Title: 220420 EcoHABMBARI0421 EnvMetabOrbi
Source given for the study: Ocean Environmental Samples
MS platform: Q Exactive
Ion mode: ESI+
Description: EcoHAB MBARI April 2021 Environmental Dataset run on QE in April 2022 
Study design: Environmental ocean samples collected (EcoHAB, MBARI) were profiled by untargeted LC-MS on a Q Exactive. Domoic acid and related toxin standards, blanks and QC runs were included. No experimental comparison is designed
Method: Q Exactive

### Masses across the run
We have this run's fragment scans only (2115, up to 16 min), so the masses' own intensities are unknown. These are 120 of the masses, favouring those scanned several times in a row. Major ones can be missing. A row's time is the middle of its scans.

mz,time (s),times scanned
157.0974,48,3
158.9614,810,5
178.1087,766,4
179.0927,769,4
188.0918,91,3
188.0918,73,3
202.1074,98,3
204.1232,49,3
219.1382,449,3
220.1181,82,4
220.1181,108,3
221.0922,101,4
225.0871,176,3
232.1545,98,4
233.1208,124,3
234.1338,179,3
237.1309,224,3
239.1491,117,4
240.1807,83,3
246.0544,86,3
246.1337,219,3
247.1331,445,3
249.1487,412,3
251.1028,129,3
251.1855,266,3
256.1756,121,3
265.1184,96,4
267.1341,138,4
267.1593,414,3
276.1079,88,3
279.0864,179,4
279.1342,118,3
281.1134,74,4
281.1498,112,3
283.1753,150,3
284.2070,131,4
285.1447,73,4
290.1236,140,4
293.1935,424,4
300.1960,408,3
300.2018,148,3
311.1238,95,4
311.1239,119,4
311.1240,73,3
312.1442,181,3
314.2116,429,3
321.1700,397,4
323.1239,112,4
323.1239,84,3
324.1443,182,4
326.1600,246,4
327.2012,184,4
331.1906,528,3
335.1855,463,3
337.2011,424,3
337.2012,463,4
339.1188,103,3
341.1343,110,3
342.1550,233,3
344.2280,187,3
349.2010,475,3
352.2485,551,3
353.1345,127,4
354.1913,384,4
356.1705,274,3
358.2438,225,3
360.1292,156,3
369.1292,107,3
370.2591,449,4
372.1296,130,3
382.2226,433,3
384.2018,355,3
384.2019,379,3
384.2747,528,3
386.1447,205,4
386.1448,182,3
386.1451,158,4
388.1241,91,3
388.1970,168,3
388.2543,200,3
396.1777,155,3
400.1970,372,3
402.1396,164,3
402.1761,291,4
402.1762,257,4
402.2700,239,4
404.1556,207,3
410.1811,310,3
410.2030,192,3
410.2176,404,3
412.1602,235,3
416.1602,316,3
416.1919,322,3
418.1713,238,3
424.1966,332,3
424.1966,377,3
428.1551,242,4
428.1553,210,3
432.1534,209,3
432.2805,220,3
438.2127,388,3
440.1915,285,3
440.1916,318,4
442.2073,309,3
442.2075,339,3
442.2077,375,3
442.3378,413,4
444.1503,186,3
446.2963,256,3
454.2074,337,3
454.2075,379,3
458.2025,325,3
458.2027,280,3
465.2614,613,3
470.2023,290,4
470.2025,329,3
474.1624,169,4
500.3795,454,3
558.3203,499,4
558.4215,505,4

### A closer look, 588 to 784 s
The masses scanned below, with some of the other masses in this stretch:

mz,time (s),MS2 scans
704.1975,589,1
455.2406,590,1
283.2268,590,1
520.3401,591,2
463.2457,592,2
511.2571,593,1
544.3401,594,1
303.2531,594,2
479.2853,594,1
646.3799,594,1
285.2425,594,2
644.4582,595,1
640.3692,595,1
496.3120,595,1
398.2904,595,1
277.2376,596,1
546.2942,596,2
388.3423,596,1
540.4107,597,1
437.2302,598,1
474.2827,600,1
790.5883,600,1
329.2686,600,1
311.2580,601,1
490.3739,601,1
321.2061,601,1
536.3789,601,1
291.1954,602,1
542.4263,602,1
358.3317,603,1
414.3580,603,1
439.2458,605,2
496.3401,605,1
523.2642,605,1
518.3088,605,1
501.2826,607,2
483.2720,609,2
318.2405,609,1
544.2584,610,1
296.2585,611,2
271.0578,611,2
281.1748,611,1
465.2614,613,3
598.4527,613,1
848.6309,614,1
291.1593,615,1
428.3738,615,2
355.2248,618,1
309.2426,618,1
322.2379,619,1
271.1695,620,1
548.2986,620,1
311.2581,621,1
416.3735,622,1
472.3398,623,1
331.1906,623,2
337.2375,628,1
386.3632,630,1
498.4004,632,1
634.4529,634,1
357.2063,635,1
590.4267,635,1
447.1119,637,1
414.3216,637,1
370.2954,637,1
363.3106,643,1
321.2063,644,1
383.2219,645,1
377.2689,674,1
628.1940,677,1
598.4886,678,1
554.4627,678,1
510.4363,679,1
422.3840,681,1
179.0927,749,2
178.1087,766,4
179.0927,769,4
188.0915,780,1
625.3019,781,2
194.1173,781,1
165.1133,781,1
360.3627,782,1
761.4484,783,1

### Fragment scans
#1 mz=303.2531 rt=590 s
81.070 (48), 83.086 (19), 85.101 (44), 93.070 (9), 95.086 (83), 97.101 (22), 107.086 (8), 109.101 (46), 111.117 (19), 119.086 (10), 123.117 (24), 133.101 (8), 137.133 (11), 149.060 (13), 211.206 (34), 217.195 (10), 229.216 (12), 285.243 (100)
Precursor loses H2O to 285.243. Fragment formulas: 285.243 C17H33O3+, 211.206 C14H27O+, 109.101 C8H13+, 95.086 C7H11+, 85.101 C6H13+, 81.070 C6H9+. A weak lead: MG 14:0, C17H34O4, [M+H]+.

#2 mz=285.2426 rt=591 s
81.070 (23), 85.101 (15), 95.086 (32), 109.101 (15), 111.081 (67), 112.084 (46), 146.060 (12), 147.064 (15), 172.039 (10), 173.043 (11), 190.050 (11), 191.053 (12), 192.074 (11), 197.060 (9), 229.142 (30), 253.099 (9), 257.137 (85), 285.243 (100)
Appears at about the same time as scan 1, and together they fit one molecule, C17H34O4, as [M+H]+ there and [M+H-H2O]+ here. So this ion is probably C17H33O3+.

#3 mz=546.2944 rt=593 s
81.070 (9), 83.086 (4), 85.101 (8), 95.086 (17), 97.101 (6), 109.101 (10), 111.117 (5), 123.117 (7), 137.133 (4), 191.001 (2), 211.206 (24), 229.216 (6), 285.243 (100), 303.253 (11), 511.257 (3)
A weak lead: SQMG 14:0, C23H44O11S, [M+NH4]+.

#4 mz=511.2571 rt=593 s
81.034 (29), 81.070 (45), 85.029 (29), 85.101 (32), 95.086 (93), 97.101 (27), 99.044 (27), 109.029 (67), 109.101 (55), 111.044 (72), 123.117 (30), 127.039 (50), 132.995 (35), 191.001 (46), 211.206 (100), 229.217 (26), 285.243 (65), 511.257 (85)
Comes out with scan 3, and the two masses fit one molecule, C23H44O11S, as [M+NH4]+ there and [M+H-H2O]+ here. Likely the lipid SQMG 14:0 (C23H44O11S, [M+H-H2O]+).

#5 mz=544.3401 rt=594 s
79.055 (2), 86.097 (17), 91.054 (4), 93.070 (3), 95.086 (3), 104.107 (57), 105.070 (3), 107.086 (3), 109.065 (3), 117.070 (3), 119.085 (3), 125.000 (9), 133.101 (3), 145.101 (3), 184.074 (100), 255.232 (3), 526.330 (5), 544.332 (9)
LPC 20:4, C28H50NO7P, [M+H]+; lysophosphatidylcholine by its class-specific fragments. The chain is known only by its carbons and double bonds.

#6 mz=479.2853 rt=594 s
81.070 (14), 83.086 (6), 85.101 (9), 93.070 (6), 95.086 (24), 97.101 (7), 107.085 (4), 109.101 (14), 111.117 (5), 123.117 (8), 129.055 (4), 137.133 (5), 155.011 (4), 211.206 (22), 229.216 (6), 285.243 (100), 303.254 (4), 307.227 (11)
Peaks explained: 285.243 C17H33O3+, 211.206 C14H27O+, 109.101 C8H13+, 95.086 C7H11+. C23H43O10+; most likely C23H42O10 as [M+H]+. No structure assigned.

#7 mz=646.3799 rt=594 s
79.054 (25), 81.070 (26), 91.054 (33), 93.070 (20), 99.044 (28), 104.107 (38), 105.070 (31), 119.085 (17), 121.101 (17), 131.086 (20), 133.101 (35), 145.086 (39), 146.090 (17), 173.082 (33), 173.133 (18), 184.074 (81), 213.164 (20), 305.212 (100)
Low-mass fragments fit 145.086 C7H13O3+, 133.101 C10H13+, 105.070 C8H9+, 104.107 C5H14NO+, 91.054 C7H7+. Formula: undetermined. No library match.

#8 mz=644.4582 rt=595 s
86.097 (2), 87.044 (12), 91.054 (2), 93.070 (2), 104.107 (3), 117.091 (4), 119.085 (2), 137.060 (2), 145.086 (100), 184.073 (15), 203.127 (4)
Best ion formula, uncertain: C31H66NO12+. This spectrum alone may not be enough to confirm it.

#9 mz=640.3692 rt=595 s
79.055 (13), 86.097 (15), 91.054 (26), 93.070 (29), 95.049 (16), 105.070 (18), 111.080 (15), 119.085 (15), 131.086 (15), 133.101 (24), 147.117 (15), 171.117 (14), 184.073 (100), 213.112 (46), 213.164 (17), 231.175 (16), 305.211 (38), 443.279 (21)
Low-mass fragments fit 133.101 C10H13+, 105.070 C8H9+, 95.049 C6H7O+, 93.070 C7H9+, 91.054 C7H7+. Ranked ion formulas (unconfirmed): C33H54NO11+ 0.78. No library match.

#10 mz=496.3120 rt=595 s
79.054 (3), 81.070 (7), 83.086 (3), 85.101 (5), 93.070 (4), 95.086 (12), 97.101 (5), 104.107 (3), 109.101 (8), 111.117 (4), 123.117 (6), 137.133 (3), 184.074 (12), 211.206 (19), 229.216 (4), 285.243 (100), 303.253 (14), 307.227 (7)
Elutes with scan 6, and the two masses fit one molecule, C23H42O10, as [M+H]+ there and [M+NH4]+ here. That would make the ion C23H46NO10+.

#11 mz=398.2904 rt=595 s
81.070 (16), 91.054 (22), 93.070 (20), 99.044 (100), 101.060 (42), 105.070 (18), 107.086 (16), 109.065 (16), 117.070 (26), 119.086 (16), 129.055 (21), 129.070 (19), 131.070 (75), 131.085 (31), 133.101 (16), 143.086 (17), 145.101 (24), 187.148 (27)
The ion is C22H40NO5+.

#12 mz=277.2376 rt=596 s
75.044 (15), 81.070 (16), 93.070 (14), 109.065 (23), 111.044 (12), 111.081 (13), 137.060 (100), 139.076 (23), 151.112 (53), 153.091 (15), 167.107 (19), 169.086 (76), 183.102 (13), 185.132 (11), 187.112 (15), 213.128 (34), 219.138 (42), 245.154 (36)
Best ion formula, uncertain: C15H33O4+.

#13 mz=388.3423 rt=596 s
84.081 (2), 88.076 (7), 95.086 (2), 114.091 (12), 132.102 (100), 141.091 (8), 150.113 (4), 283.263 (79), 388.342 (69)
Fragment formulas: 283.263 C18H35O2+, 141.091 C8H13O2+, 132.102 C6H14NO2+, 114.091 C6H12NO+. The ion is C22H46NO4+.

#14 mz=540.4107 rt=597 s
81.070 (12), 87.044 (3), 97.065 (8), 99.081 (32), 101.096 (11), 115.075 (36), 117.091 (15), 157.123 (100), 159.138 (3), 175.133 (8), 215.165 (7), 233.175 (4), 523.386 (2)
Peaks explained: 157.123 C9H17O2+, 115.075 C6H11O2+, 99.081 C6H11O+. C27H58NO9+; most likely C27H54O9 as [M+NH4]+. No structure assigned. Class: Organooxygen compounds.
Ranked candidates for C27H54O9 [M+NH4]+:
C=CCOCC(C)OCC(C)OCC(C)OCC(C)OCC(C)OCC(C)OCC(C)OCC(C)O (in silico), p=0.20
none of these, p=0.80

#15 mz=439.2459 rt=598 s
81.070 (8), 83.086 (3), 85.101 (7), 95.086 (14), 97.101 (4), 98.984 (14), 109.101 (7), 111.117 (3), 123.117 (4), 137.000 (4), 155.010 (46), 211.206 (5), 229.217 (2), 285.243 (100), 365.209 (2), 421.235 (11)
The ion is C20H40O8P+. Class: Glycerophospholipids.

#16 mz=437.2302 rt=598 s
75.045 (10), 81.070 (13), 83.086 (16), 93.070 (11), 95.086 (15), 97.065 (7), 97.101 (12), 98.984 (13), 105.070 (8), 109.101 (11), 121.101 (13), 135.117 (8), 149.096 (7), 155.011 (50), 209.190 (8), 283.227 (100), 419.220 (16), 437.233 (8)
Precursor loses H2O to 419.220. Best ion formula, uncertain: C20H38O8P+.

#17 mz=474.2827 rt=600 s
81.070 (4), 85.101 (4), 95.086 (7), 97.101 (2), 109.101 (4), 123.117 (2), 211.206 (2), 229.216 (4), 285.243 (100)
Likely the lipid LPG 14:0 (C20H41O9P, [M+NH4]+).

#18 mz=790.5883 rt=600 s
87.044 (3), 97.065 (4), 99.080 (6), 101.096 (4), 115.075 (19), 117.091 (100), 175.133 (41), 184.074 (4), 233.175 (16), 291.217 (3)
Assigned ions: 233.175 C12H25O4+, 175.133 C9H19O3+, 117.091 C6H13O2+, 115.075 C6H11O2+. [M+NH4]+ of C39H80O14, probably CC(O)COC(C)COC(C)COC(C)COC(C)COC(C)COC(C)COC(C)COC(C)COC(C)COC(C)COC(C)COC(C)CO.
Ranked candidates for C39H80O14 [M+NH4]+:
CC(O)COC(C)COC(C)COC(C)COC(C)COC(C)COC(C)COC(C)COC(C)COC(C)COC(C)COC(C)COC(C)CO, p=0.76
none of these, p=0.24

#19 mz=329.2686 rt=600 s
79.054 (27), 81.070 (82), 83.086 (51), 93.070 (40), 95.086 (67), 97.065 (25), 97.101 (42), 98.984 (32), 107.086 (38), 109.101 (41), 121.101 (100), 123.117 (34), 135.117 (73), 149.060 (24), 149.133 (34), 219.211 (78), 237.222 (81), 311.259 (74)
The ion is C19H37O4+.

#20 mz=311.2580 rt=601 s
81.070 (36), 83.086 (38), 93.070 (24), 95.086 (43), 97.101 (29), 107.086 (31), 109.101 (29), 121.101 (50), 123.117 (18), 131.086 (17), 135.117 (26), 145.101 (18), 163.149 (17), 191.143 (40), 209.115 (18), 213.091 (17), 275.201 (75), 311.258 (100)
Peaks explained: 121.101 C9H13+, 95.086 C7H11+. The ion is C19H35O3+.

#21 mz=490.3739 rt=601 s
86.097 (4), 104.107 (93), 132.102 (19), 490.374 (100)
Likely LDGCC 16:0, CCCCCCCCCCCCCCCC(=O)OCC(O)COC(OCC[N+](C)(C)C)C(=O)[O-] or a close isomer (C26H51NO7, [M+H]+).

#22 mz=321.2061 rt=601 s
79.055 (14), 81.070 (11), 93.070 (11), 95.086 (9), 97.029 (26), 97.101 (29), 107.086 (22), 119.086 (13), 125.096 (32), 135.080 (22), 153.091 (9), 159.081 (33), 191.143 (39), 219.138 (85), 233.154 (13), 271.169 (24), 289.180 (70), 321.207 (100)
Fragment formulas: 289.180 C18H25O3+, 219.138 C14H19O2+, 191.143 C13H19O+. The ion is C19H29O4+.

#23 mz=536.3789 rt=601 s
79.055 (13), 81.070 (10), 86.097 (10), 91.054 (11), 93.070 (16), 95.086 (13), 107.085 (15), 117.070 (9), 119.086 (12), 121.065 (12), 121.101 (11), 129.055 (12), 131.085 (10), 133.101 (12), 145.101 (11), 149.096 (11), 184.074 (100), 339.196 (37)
Low-mass fragments fit 119.086 C9H11+, 107.085 C8H11+, 95.086 C7H11+, 93.070 C7H9+, 79.055 C6H7+. Formula: undetermined. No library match.

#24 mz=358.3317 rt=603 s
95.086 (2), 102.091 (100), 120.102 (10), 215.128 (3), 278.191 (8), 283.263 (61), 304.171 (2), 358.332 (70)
The ion is C21H44NO3+.

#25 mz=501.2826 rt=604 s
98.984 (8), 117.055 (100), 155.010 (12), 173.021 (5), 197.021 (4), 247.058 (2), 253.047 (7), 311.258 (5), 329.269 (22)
Peaks explained: 329.269 C19H37O4+, 117.055 C5H9O3+. A weak lead: LPG 16:0;O, C22H45O10P, [M+H]+.

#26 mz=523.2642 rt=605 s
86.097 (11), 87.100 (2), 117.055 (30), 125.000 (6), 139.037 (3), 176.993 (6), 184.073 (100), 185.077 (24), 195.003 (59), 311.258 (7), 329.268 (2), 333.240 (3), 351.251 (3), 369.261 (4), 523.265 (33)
Comes out with scan 25, and the two masses fit one molecule, C22H45O10P, as [M+H]+ there and [M+Na]+ here. Going by this scan only: Low-mass fragments fit 117.055 C5H9O3+, 86.097 C5H12N+. Formula: undetermined. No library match.

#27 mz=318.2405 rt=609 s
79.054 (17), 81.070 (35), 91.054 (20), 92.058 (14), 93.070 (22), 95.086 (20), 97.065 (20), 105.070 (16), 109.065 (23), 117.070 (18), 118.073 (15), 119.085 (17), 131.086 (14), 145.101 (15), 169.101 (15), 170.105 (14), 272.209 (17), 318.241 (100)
The ion is C18H33NNaO2+. Another ion of the same compound would help confirm this.

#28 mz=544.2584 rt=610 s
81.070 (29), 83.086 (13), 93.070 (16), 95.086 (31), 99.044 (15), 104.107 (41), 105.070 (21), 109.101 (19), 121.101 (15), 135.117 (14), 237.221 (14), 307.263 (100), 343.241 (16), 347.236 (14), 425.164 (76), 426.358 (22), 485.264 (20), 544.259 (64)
Low-mass fragments fit 109.101 C8H13+, 105.070 C8H9+, 104.107 C5H14NO+, 95.086 C7H11+, 81.070 C6H9+. Formula: undetermined. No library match.

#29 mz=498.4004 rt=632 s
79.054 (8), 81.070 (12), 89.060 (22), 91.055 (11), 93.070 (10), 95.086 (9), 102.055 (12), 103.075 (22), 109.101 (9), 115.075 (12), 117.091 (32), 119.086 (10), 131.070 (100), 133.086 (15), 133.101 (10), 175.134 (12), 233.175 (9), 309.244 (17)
C25H56NO8+; most likely C25H52O8 as [M+NH4]+. No structure assigned. This scan alone may not settle the call.
Ranked candidates for C25H52O8 [M+NH4]+:
CCCCCCCCCCCOCCOCCOCCOCCOCCOCCOCCO, p=0.34
none of these, p=0.66

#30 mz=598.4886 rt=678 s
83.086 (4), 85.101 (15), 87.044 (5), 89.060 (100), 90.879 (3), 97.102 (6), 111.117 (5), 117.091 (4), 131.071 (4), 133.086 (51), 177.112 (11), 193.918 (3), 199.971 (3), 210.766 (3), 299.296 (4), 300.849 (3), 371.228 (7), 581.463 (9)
Assigned product ions: 581.463 C31H65O9+, 85.101 C6H13+. Tentatively CCCCCCCCCCCCCCCOCCOCCOCCOCCOCCOCCOCCOCCO or a related isomer (C31H64O9, [M+NH4]+). Class: Organooxygen compounds.

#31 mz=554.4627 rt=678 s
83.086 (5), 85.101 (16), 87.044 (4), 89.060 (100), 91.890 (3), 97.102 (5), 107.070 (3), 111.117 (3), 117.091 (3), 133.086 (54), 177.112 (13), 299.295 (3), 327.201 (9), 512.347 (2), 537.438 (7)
C29H64NO8+; most likely C29H60O8 as [M+NH4]+. No structure assigned.
Ranked candidates for C29H60O8 [M+NH4]+:
CCCCCCCCCCCCCCCOCCOCCOCCOCCOCCOCCOCCO, p=0.48
none of these, p=0.52

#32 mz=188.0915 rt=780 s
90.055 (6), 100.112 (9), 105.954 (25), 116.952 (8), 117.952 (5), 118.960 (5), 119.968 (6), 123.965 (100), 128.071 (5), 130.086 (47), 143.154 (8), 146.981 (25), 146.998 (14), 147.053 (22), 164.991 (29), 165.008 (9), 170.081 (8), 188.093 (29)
Low-mass fragments fit 130.086 C6H12NO2+, 128.071 C6H10NO2+, 100.112 C6H14N+, 90.055 C3H8NO2+. Formula: undetermined. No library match.

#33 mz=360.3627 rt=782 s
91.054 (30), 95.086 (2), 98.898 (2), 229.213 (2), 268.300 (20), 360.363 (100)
Peaks explained: 268.300 C18H38N+, 95.086 C7H11+, 91.054 C7H7+. Tentatively Cetalkonium, CCCCCCCCCCCCCCCC[N+](C)(C)Cc1ccccc1 or a related isomer (C25H46N, [M]+).
Ranked candidates for C25H46N [M]+:
Cetalkonium, CCCCCCCCCCCCCCCC[N+](C)(C)Cc1ccccc1, p=0.21
none of these, p=0.79

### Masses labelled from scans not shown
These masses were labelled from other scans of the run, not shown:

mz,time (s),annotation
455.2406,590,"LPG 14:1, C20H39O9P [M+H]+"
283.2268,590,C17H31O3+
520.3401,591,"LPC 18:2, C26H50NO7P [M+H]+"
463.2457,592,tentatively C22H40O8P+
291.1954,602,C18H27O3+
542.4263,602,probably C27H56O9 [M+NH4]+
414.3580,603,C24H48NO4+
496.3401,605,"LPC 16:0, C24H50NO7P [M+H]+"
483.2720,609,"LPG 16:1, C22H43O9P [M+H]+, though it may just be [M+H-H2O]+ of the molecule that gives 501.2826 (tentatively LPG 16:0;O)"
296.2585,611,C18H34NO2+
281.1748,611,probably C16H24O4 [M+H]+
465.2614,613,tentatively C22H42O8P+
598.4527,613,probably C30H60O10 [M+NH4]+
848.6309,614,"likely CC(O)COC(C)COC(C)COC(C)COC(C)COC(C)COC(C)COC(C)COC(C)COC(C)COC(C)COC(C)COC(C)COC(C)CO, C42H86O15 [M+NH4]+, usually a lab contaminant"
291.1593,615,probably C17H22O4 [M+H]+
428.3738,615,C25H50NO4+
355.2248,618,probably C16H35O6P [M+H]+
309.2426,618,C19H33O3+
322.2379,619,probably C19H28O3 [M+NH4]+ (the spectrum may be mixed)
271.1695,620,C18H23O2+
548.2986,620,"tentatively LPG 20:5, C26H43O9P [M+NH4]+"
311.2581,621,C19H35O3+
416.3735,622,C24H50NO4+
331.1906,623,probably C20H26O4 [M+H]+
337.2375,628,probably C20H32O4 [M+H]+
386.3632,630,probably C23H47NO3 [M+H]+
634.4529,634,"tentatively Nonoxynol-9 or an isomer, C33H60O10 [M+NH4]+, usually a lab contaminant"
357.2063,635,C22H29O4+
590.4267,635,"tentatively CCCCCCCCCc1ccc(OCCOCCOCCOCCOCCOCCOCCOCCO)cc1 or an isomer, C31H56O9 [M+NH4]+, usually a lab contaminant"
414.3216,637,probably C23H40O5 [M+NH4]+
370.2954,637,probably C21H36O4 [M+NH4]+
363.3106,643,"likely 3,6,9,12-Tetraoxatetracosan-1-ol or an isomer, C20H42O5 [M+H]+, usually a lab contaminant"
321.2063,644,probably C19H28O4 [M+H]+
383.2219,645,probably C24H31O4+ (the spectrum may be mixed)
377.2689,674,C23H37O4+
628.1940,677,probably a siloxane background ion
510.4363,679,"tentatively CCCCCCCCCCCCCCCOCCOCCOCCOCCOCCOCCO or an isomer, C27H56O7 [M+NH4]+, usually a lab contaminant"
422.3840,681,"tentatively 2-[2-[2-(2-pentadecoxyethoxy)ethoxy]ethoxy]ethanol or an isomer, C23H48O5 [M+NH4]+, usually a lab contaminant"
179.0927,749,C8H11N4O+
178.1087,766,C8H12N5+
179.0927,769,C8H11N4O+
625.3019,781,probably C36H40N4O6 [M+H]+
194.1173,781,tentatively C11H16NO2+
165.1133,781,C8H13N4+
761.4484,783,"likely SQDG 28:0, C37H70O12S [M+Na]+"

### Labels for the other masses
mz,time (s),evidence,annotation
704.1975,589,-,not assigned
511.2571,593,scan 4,"likely SQMG 14:0, C23H44O11S [M+H-H2O]+"
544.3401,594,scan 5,"LPC 20:4, C28H50NO7P [M+H]+"
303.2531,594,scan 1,"tentatively MG 14:0, C17H34O4 [M+H]+"
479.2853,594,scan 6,probably C23H42O10 [M+H]+
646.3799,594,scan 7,not assigned
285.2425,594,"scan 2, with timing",probably [M+H-H2O]+ of the molecule that gives 303.2531 (tentatively MG 14:0)
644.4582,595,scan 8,tentatively C31H66NO12+
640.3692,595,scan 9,not assigned
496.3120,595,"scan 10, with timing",probably [M+NH4]+ of the molecule that gives 479.2853 (C23H42O10)
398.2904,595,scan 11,C22H40NO5+
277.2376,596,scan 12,tentatively C15H33O4+
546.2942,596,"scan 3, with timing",probably [M+NH4]+ of the molecule that gives 511.2571 (likely SQMG 14:0)
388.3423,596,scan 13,C22H46NO4+
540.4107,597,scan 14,probably C27H54O9 [M+NH4]+
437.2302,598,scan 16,tentatively C20H38O8P+
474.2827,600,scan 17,"likely LPG 14:0, C20H41O9P [M+NH4]+"
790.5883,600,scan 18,"likely CC(O)COC(C)COC(C)COC(C)COC(C)COC(C)COC(C)COC(C)COC(C)COC(C)COC(C)COC(C)COC(C)CO, C39H80O14 [M+NH4]+, usually a lab contaminant"
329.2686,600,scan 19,C19H37O4+
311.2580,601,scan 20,C19H35O3+
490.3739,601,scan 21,"likely LDGCC 16:0 or an isomer, C26H51NO7 [M+H]+"
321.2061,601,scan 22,C19H29O4+
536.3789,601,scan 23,not assigned
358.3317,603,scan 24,C21H44NO3+
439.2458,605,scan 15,C20H40O8P+
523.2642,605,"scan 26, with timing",probably [M+Na]+ of the molecule that gives 501.2826 (tentatively LPG 16:0;O)
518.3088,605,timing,probably [M+NH4]+ of the molecule that gives 501.2826 (tentatively LPG 16:0;O)
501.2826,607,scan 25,"tentatively LPG 16:0;O, C22H45O10P [M+H]+"
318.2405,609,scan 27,probably C18H33NNaO2+
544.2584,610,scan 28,not assigned
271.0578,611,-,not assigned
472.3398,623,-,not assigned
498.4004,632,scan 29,probably C25H52O8 [M+NH4]+
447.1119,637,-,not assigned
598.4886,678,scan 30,"tentatively CCCCCCCCCCCCCCCOCCOCCOCCOCCOCCOCCOCCOCCO or an isomer, C31H64O9 [M+NH4]+, usually a lab contaminant"
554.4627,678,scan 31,"probably C29H60O8 [M+NH4]+, in a PEG-type series, so probably a contaminant"
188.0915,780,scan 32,not assigned
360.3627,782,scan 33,"tentatively Cetalkonium or an isomer, C25H46N [M]+, usually a lab contaminant"

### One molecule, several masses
- At 593 s, 2 masses probably come from one molecule, likely SQMG 14:0 (C23H44O11S): 511.2571 [M+H-H2O]+ and 546.2942 [M+NH4]+.
- At 594 s, 2 masses probably come from one molecule, tentatively MG 14:0 (C17H34O4): 303.2531 [M+H]+ and 285.2425 [M+H-H2O]+.
- At 594 s, 2 masses probably come from one molecule, C23H42O10: 479.2853 [M+H]+ and 496.3120 [M+NH4]+.
- At 607 s, 3 masses probably come from one molecule, tentatively LPG 16:0;O (C22H45O10P): 501.2826 [M+H]+, 523.2642 [M+Na]+ and 518.3088 [M+NH4]+.